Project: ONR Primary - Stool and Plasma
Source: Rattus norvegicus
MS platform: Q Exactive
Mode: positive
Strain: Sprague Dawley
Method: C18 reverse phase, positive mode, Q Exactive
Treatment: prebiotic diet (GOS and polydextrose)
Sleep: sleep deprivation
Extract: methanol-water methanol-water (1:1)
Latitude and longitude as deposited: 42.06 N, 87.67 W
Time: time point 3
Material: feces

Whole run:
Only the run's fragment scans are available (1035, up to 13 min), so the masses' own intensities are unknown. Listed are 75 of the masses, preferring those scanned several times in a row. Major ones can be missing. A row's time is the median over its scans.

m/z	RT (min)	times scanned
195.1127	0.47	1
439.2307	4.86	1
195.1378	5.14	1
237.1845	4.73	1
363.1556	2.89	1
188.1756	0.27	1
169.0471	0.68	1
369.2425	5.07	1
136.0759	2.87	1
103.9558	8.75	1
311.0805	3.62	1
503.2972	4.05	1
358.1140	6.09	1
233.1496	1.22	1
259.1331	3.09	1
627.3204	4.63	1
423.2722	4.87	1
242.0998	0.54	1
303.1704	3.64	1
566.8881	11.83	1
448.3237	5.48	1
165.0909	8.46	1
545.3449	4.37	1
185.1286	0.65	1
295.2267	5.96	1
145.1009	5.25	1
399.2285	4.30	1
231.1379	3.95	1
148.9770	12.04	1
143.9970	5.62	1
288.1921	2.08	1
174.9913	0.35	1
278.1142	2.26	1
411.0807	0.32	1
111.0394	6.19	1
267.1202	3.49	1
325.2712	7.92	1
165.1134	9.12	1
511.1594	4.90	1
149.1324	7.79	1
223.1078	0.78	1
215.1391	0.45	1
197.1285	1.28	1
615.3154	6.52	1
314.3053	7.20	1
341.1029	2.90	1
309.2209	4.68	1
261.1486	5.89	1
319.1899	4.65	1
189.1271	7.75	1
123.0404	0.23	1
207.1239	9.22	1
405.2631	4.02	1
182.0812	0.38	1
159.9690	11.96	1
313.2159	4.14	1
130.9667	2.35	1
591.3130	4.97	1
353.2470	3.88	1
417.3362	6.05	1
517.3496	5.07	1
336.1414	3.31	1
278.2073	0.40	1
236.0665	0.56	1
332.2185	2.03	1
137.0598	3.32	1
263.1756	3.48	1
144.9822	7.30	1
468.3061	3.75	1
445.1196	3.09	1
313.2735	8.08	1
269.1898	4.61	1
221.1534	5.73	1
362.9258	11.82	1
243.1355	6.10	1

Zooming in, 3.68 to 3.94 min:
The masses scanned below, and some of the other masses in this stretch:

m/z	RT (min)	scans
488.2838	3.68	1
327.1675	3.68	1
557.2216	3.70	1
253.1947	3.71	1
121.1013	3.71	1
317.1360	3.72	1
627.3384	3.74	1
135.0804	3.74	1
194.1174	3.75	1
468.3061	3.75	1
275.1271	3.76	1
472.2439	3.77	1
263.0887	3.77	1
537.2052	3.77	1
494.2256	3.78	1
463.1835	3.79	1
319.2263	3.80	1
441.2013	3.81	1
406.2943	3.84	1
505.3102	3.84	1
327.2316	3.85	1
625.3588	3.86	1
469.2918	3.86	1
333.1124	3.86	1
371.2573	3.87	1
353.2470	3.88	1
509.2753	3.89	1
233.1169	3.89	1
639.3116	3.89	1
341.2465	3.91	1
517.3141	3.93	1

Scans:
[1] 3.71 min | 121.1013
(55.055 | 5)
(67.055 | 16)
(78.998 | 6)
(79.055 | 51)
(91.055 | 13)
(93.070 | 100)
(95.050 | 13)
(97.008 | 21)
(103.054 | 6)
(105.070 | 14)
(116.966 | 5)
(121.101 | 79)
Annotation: The ion is C9H13+.
Peak assignments: 55.055: C4H7+ (loss of C5H6); 67.055: C5H7+ (loss of C4H6); 79.055: C6H7+ (loss of C3H6); 91.055: C7H7+ (loss of C2H6); 93.070: C7H9+ (loss of C2H4); 105.070: C8H9+ (loss of CH4); 121.101: precursor

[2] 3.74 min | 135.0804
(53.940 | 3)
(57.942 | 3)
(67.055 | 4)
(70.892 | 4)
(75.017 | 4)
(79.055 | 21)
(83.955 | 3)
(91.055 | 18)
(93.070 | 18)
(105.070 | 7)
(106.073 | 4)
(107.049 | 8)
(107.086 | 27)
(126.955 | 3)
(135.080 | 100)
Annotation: The ion is C9H11O+.
Peak assignments: 67.055: C5H7+ (loss of C4H4O); 79.055: C6H7+ (loss of C3H4O); 91.055: C7H7+ (loss of C2H4O); 93.070: C7H9+ (loss of C2H2O); 105.070: C8H9+ (loss of CH2O); 107.049: C7H7O+ (loss of C2H4); 107.086: C8H11+ (loss of CO); 135.080: precursor

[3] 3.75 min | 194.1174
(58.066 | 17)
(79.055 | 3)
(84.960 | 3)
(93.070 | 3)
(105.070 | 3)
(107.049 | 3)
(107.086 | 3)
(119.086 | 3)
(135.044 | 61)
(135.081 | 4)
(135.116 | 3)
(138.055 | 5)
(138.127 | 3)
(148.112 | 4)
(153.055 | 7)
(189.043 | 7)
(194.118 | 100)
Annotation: The ion is C11H16NO2+.
Chance of each structure for C11H15NO2 [M+H]+: 2-phenyl-2-(propylamino)acetic acid, CCCNC(C(=O)O)c1ccccc1, p=0.18; other, p=0.82
Peak assignments: 58.066: C3H8N+; 79.055: C6H7+; 93.070: C7H9+; 105.070: C8H9+ (loss of C3H7NO2); 107.049: C7H7O+ (loss of C4H9NO); 107.086: C8H11+ (loss of C3H5NO2); 119.086: C9H11+ (loss of C2H5NO2); 135.044: C8H7O2+ (loss of C3H9N); 135.081: C9H11O+ (loss of C2H5NO); 135.116: C10H15+ (loss of CHNO2); 138.055: C7H8NO2+ (loss of C4H8); 138.127: C9H16N+ (loss of C2O2); 148.112: C10H14N+ (loss of CH2O2); 194.118: precursor

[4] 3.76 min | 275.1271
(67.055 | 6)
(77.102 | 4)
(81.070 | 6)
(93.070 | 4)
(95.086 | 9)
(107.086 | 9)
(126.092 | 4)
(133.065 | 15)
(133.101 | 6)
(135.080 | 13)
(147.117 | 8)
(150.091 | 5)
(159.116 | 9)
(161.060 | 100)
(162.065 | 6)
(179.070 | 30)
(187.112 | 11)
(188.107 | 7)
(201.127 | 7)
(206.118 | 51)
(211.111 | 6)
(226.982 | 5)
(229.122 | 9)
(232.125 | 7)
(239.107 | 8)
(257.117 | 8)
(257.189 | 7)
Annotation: The ion is C16H19O4+.
Peak assignments: 67.055: C5H7+; 81.070: C6H9+; 93.070: C7H9+; 95.086: C7H11+; 107.086: C8H11+; 133.065: C9H9O+; 133.101: C10H13+; 135.080: C9H11O+; 147.117: C11H15+; 161.060: C10H9O2+; 179.070: C10H11O3+ (loss of C6H8O); 187.112: C13H15O+ (loss of C3H4O3); 201.127: C14H17O+ (loss of C2H2O3); 229.122: C15H17O2+ (loss of CH2O2); 239.107: C16H15O2+ (loss of 2 H2O); 257.117: C16H17O3+ (loss of H2O)

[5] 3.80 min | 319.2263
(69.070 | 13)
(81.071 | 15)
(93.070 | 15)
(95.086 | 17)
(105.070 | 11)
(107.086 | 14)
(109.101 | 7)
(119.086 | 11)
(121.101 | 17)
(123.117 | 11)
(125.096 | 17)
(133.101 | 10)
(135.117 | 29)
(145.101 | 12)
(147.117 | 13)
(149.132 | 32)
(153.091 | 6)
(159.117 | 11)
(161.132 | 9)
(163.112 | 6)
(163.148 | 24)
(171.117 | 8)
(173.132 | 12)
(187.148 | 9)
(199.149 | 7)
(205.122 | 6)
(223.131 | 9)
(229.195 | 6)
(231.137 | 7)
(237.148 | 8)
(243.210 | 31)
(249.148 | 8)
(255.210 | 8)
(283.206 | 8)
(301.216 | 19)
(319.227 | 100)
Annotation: The ion is C20H31O3+.
Peak assignments: 69.070: C5H9+; 81.071: C6H9+; 93.070: C7H9+; 95.086: C7H11+; 105.070: C8H9+; 107.086: C8H11+; 109.101: C8H13+; 119.086: C9H11+; 121.101: C9H13+; 123.117: C9H15+; 125.096: C8H13O+; 133.101: C10H13+; 135.117: C10H15+; 145.101: C11H13+; 147.117: C11H15+; 149.132: C11H17+; 153.091: C9H13O2+; 159.117: C12H15+; 161.132: C12H17+; 163.112: C11H15O+; 163.148: C12H19+; 171.117: C13H15+; 173.132: C13H17+; 187.148: C14H19+; 199.149: C15H19+; 205.122: C13H17O2+; 229.195: C17H25+ (loss of C3H6O3); 243.210: C18H27+ (loss of C2H4O3); 255.210: C19H27+ (loss of CH2O2 + H2O); 283.206: C20H27O+ (loss of 2 H2O); 301.216: C20H29O2+ (loss of H2O); 319.227: precursor

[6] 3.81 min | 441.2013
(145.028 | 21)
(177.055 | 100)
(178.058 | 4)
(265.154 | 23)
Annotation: [M+H]+ of C24H28N2O6. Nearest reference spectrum Diferuloyl putrescine, COc1cc(C=CC(=O)NCCCCNC(=O)C=Cc2ccc(O)c(OC)c2)ccc1O; the fit is partial, so an isomer is as likely. (Phenols).
Peak assignments: 145.028: C9H5O2+; 177.055: C10H9O3+; 265.154: C14H21N2O3+

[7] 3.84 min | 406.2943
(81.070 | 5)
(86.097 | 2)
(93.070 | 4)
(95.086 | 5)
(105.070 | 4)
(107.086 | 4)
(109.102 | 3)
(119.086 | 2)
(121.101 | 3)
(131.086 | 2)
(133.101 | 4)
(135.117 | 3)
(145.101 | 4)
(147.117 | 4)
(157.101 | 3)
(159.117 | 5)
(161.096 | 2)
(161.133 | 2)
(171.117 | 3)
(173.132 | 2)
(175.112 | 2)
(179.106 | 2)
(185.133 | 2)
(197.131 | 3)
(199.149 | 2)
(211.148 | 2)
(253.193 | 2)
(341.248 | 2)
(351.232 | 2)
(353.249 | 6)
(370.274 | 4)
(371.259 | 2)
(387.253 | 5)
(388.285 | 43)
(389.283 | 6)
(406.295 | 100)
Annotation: Tentative composition C24H40NO4+. Class: Steroids and steroid derivatives.
Peak assignments: 81.070: C6H9+; 86.097: C5H12N+; 93.070: C7H9+; 95.086: C7H11+; 105.070: C8H9+; 107.086: C8H11+; 109.102: C8H13+; 119.086: C9H11+; 121.101: C9H13+; 131.086: C10H11+; 133.101: C10H13+; 135.117: C10H15+; 145.101: C11H13+; 147.117: C11H15+; 157.101: C12H13+; 159.117: C12H15+; 161.096: C11H13O+; 161.133: C12H17+; 171.117: C13H15+; 173.132: C13H17+; 175.112: C12H15O+; 179.106: C11H15O2+; 185.133: C14H17+; 199.149: C15H19+; 211.148: C16H19+; 341.248: C23H33O2+; 353.249: C24H33O2+ (loss of 2 H2O + NH3); 370.274: C24H36NO2+ (loss of 2 H2O); 371.259: C24H35O3+ (loss of H2O + NH3); 388.285: C24H38NO3+ (loss of H2O); 406.295: precursor

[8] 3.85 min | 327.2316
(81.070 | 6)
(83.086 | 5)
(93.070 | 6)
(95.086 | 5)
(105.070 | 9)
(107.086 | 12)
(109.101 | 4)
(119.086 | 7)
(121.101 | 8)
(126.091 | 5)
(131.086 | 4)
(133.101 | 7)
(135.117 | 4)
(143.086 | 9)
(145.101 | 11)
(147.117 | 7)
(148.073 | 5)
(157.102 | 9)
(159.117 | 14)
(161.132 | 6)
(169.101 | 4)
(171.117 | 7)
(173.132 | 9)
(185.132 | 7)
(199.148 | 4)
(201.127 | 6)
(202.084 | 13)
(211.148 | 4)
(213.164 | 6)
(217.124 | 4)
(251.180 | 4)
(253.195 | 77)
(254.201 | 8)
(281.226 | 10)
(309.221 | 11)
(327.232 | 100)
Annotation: The ion is C22H31O2+.
Peak assignments: 81.070: C6H9+; 83.086: C6H11+; 93.070: C7H9+; 95.086: C7H11+; 105.070: C8H9+; 107.086: C8H11+; 109.101: C8H13+; 119.086: C9H11+; 121.101: C9H13+; 131.086: C10H11+; 133.101: C10H13+; 135.117: C10H15+; 143.086: C11H11+; 145.101: C11H13+; 147.117: C11H15+; 157.102: C12H13+; 159.117: C12H15+; 161.132: C12H17+; 169.101: C13H13+; 171.117: C13H15+; 173.132: C13H17+; 185.132: C14H17+; 199.148: C15H19+; 201.127: C14H17O+; 211.148: C16H19+; 213.164: C16H21+; 217.124: C14H17O2+; 251.180: C19H23+ (loss of C3H8O2); 253.195: C19H25+ (loss of C3H6O2); 281.226: C21H29+ (loss of CH2O2); 309.221: C22H29O+ (loss of H2O); 327.232: precursor

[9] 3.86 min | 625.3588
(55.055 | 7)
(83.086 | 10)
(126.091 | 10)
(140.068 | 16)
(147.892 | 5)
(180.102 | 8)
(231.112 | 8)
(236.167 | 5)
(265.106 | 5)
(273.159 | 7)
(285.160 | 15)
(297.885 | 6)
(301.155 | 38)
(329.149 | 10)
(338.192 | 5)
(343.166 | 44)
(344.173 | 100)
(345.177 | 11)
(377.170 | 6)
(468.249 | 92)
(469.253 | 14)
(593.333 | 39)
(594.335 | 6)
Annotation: C34H49N4O7+; most likely C34H48N4O7 as [M+H]+. No structure assigned. Class: Tetrapyrroles and derivatives.
Peak assignments: 55.055: C4H7+; 83.086: C6H11+; 126.091: C7H12NO+; 180.102: C10H14NO2+; 273.159: C16H21N2O2+; 285.160: C17H21N2O2+; 301.155: C17H21N2O3+; 329.149: C18H21N2O4+; 338.192: C13H28N3O7+; 343.166: C19H23N2O4+; 344.173: C19H24N2O4+•; 377.170: C19H25N2O6+; 468.249: C26H34N3O5+; 593.333: C33H45N4O6+ (loss of CH4O)

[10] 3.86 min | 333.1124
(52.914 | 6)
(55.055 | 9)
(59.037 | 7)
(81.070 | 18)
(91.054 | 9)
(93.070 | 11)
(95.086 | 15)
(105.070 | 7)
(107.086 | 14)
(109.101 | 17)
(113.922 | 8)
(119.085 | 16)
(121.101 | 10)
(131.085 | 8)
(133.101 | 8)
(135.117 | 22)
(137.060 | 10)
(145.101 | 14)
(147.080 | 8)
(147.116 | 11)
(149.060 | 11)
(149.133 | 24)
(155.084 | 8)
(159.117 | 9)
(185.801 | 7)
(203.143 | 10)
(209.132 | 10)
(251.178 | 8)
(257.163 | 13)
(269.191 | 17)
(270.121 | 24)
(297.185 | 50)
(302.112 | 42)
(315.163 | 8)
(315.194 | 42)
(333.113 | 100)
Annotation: Fragments with one fitting formula: 159.117 C12H15+, 149.133 C11H17+, 145.101 C11H13+, 135.117 C10H15+, 133.101 C10H13+, 121.101 C9H13+, 119.085 C9H11+, 109.101 C8H13+, 107.086 C8H11+, 105.070 C8H9+, 95.086 C7H11+, 93.070 C7H9+, 91.054 C7H7+, 81.070 C6H9+. Commonly read as 91.054 (benzyl or tropylium), though other structures fit.

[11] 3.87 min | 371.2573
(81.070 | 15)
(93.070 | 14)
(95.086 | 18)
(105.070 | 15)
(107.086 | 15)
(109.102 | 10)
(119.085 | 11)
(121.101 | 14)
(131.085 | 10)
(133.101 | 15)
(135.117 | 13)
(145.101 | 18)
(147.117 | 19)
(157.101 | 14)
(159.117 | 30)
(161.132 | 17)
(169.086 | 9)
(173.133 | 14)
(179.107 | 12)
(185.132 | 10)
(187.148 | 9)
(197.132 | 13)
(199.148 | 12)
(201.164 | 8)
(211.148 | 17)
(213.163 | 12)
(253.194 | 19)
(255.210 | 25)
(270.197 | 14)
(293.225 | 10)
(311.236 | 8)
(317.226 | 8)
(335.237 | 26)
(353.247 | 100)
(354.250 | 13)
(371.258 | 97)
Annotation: The ion is C24H35O3+. Class: Steroids and steroid derivatives.
Peak assignments: 81.070: C6H9+; 93.070: C7H9+; 95.086: C7H11+; 105.070: C8H9+; 107.086: C8H11+; 109.102: C8H13+; 119.085: C9H11+; 121.101: C9H13+; 131.085: C10H11+; 133.101: C10H13+; 135.117: C10H15+; 145.101: C11H13+; 147.117: C11H15+; 157.101: C12H13+; 159.117: C12H15+; 161.132: C12H17+; 169.086: C9H13O3+; 173.133: C13H17+; 179.107: C11H15O2+; 185.132: C14H17+; 187.148: C14H19+; 197.132: C15H17+; 199.148: C15H19+; 201.164: C15H21+; 211.148: C16H19+; 213.163: C16H21+; 253.194: C19H25+; 255.210: C19H27+; 270.197: C19H26O+•; 317.226: C24H29+ (loss of 3 H2O); 335.237: C24H31O+ (loss of 2 H2O); 353.247: C24H33O2+ (loss of H2O); 371.258: precursor

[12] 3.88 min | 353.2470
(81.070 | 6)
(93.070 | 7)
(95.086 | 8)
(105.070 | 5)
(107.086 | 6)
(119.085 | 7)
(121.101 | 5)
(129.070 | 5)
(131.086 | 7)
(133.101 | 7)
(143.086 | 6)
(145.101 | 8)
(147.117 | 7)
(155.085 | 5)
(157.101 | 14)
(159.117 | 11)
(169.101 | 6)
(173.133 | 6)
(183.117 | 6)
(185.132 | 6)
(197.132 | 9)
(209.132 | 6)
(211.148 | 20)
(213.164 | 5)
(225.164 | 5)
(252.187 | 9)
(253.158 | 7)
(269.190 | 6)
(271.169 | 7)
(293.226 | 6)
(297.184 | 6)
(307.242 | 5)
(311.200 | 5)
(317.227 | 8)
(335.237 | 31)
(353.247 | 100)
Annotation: The ion is C24H33O2+. Class: Steroids and steroid derivatives.
Peak assignments: 81.070: C6H9+; 93.070: C7H9+; 95.086: C7H11+; 105.070: C8H9+; 107.086: C8H11+; 119.085: C9H11+; 121.101: C9H13+; 129.070: C10H9+; 131.086: C10H11+; 133.101: C10H13+; 143.086: C11H11+; 145.101: C11H13+; 147.117: C11H15+; 155.085: C12H11+; 157.101: C12H13+; 159.117: C12H15+; 169.101: C13H13+; 173.133: C13H17+; 183.117: C14H15+; 185.132: C14H17+; 197.132: C15H17+; 209.132: C16H17+; 211.148: C16H19+; 213.164: C16H21+; 225.164: C17H21+; 252.187: C19H24+•; 253.158: C18H21O+; 269.190: C19H25O+ (loss of C5H8O); 271.169: C18H23O2+ (loss of C6H10); 293.226: C22H29+ (loss of C2H4O2); 297.184: C20H25O2+ (loss of C4H8); 307.242: C23H31+ (loss of CH2O2); 317.227: C24H29+ (loss of 2 H2O); 335.237: C24H31O+ (loss of H2O); 353.247: precursor

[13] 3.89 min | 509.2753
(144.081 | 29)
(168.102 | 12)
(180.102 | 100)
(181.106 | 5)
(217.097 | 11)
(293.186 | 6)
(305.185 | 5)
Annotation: Formula candidates: C28H37N4O5+, score 0.68. Top candidate: [M+H]+ of C28H36N4O5. Assuming C28H37N4O5+: peaks explained: 293.186 C16H25N2O3+, 217.097 C12H13N2O2+, 180.102 C10H14NO2+, 168.102 C9H14NO2+, 144.081 C10H10N+.

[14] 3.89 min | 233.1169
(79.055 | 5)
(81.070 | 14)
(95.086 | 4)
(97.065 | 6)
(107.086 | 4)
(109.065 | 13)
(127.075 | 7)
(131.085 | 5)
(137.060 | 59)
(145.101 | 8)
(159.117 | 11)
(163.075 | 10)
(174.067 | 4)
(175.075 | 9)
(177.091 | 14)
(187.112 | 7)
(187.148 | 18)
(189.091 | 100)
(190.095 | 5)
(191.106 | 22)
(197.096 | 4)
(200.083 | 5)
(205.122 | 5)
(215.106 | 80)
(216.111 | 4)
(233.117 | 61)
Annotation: The ion is C14H17O3+.
Peak assignments: 79.055: C6H7+; 81.070: C6H9+; 95.086: C7H11+; 97.065: C6H9O+; 107.086: C8H11+; 109.065: C7H9O+; 127.075: C7H11O2+; 131.085: C10H11+; 137.060: C8H9O2+ (loss of C6H8O); 145.101: C11H13+ (loss of C3H4O3); 159.117: C12H15+ (loss of C2H2O3); 163.075: C10H11O2+ (loss of C4H6O); 175.075: C11H11O2+ (loss of C3H6O); 177.091: C11H13O2+ (loss of C3H4O); 187.112: C13H15O+ (loss of CH2O2); 189.091: C12H13O2+ (loss of C2H4O); 191.106: C12H15O2+ (loss of C2H2O); 197.096: C14H13O+ (loss of 2 H2O); 205.122: C13H17O2+ (loss of CO); 215.106: C14H15O2+ (loss of H2O); 233.117: precursor

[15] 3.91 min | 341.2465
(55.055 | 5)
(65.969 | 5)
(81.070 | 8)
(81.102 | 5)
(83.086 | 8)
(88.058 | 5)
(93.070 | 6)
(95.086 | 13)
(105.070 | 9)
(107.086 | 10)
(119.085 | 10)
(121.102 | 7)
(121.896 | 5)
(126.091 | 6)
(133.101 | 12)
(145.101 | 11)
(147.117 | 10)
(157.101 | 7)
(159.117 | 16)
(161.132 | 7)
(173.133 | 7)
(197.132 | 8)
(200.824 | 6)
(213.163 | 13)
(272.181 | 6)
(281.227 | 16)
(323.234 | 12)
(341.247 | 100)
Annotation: Tentative composition C23H33O2+.
Chance of each structure for C23H32O2 [M+H]+: C=C1CC2(C)CCC3C(CC=C4CC(OC(C)=O)CCC43C)C2C1=C, p=0.08; CC=C1CCC2C(=C1C)CC1C2CC=C2CC(OC(C)=O)CCC21C, p=0.07; C#CC1(OC(C)=O)CCC2C3CCC4CC=CCC4(C)C3CCC21C, p=0.05; other, p=0.80
Peak assignments: 55.055: C4H7+; 81.070: C6H9+; 83.086: C6H11+; 93.070: C7H9+; 95.086: C7H11+; 105.070: C8H9+; 107.086: C8H11+; 119.085: C9H11+; 121.102: C9H13+; 133.101: C10H13+; 145.101: C11H13+; 147.117: C11H15+; 157.101: C12H13+; 159.117: C12H15+; 161.132: C12H17+; 173.133: C13H17+; 197.132: C15H17+; 281.227: C21H29+ (loss of C2H4O2); 341.247: precursor

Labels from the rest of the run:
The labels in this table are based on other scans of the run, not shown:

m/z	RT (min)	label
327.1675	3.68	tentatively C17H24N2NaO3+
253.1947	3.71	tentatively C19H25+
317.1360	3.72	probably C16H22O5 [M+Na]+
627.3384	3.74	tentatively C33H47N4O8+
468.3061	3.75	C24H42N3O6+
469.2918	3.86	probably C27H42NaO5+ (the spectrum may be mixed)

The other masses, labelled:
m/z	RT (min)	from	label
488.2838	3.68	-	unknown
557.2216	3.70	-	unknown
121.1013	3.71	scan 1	C9H13+
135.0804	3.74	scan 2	C9H11O+
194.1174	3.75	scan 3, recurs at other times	C11H16NO2+ (perhaps background, or a peak's tail)
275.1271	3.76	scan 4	C16H19O4+
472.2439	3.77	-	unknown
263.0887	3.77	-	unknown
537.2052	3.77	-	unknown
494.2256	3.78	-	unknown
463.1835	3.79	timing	probably [M+Na]+ of the molecule that gives 441.2013 (tentatively Diferuloyl putrescine or an isomer)
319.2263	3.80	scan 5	C20H31O3+
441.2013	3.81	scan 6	tentatively Diferuloyl putrescine or an isomer, C24H28N2O6 [M+H]+
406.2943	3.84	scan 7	tentatively C24H40NO4+
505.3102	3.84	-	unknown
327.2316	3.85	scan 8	C22H31O2+
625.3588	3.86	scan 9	probably C34H48N4O7 [M+H]+
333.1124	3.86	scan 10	unknown
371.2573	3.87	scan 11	C24H35O3+
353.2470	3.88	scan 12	C24H33O2+
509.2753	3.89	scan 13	unknown
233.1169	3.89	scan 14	C14H17O3+
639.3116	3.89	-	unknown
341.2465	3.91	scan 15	tentatively C23H33O2+
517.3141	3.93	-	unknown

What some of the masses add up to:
- At 3.81 min, 2 masses probably come from one molecule, tentatively Diferuloyl putrescine or an isomer (C24H28N2O6): 441.2013 [M+H]+ and 463.1835 [M+Na]+.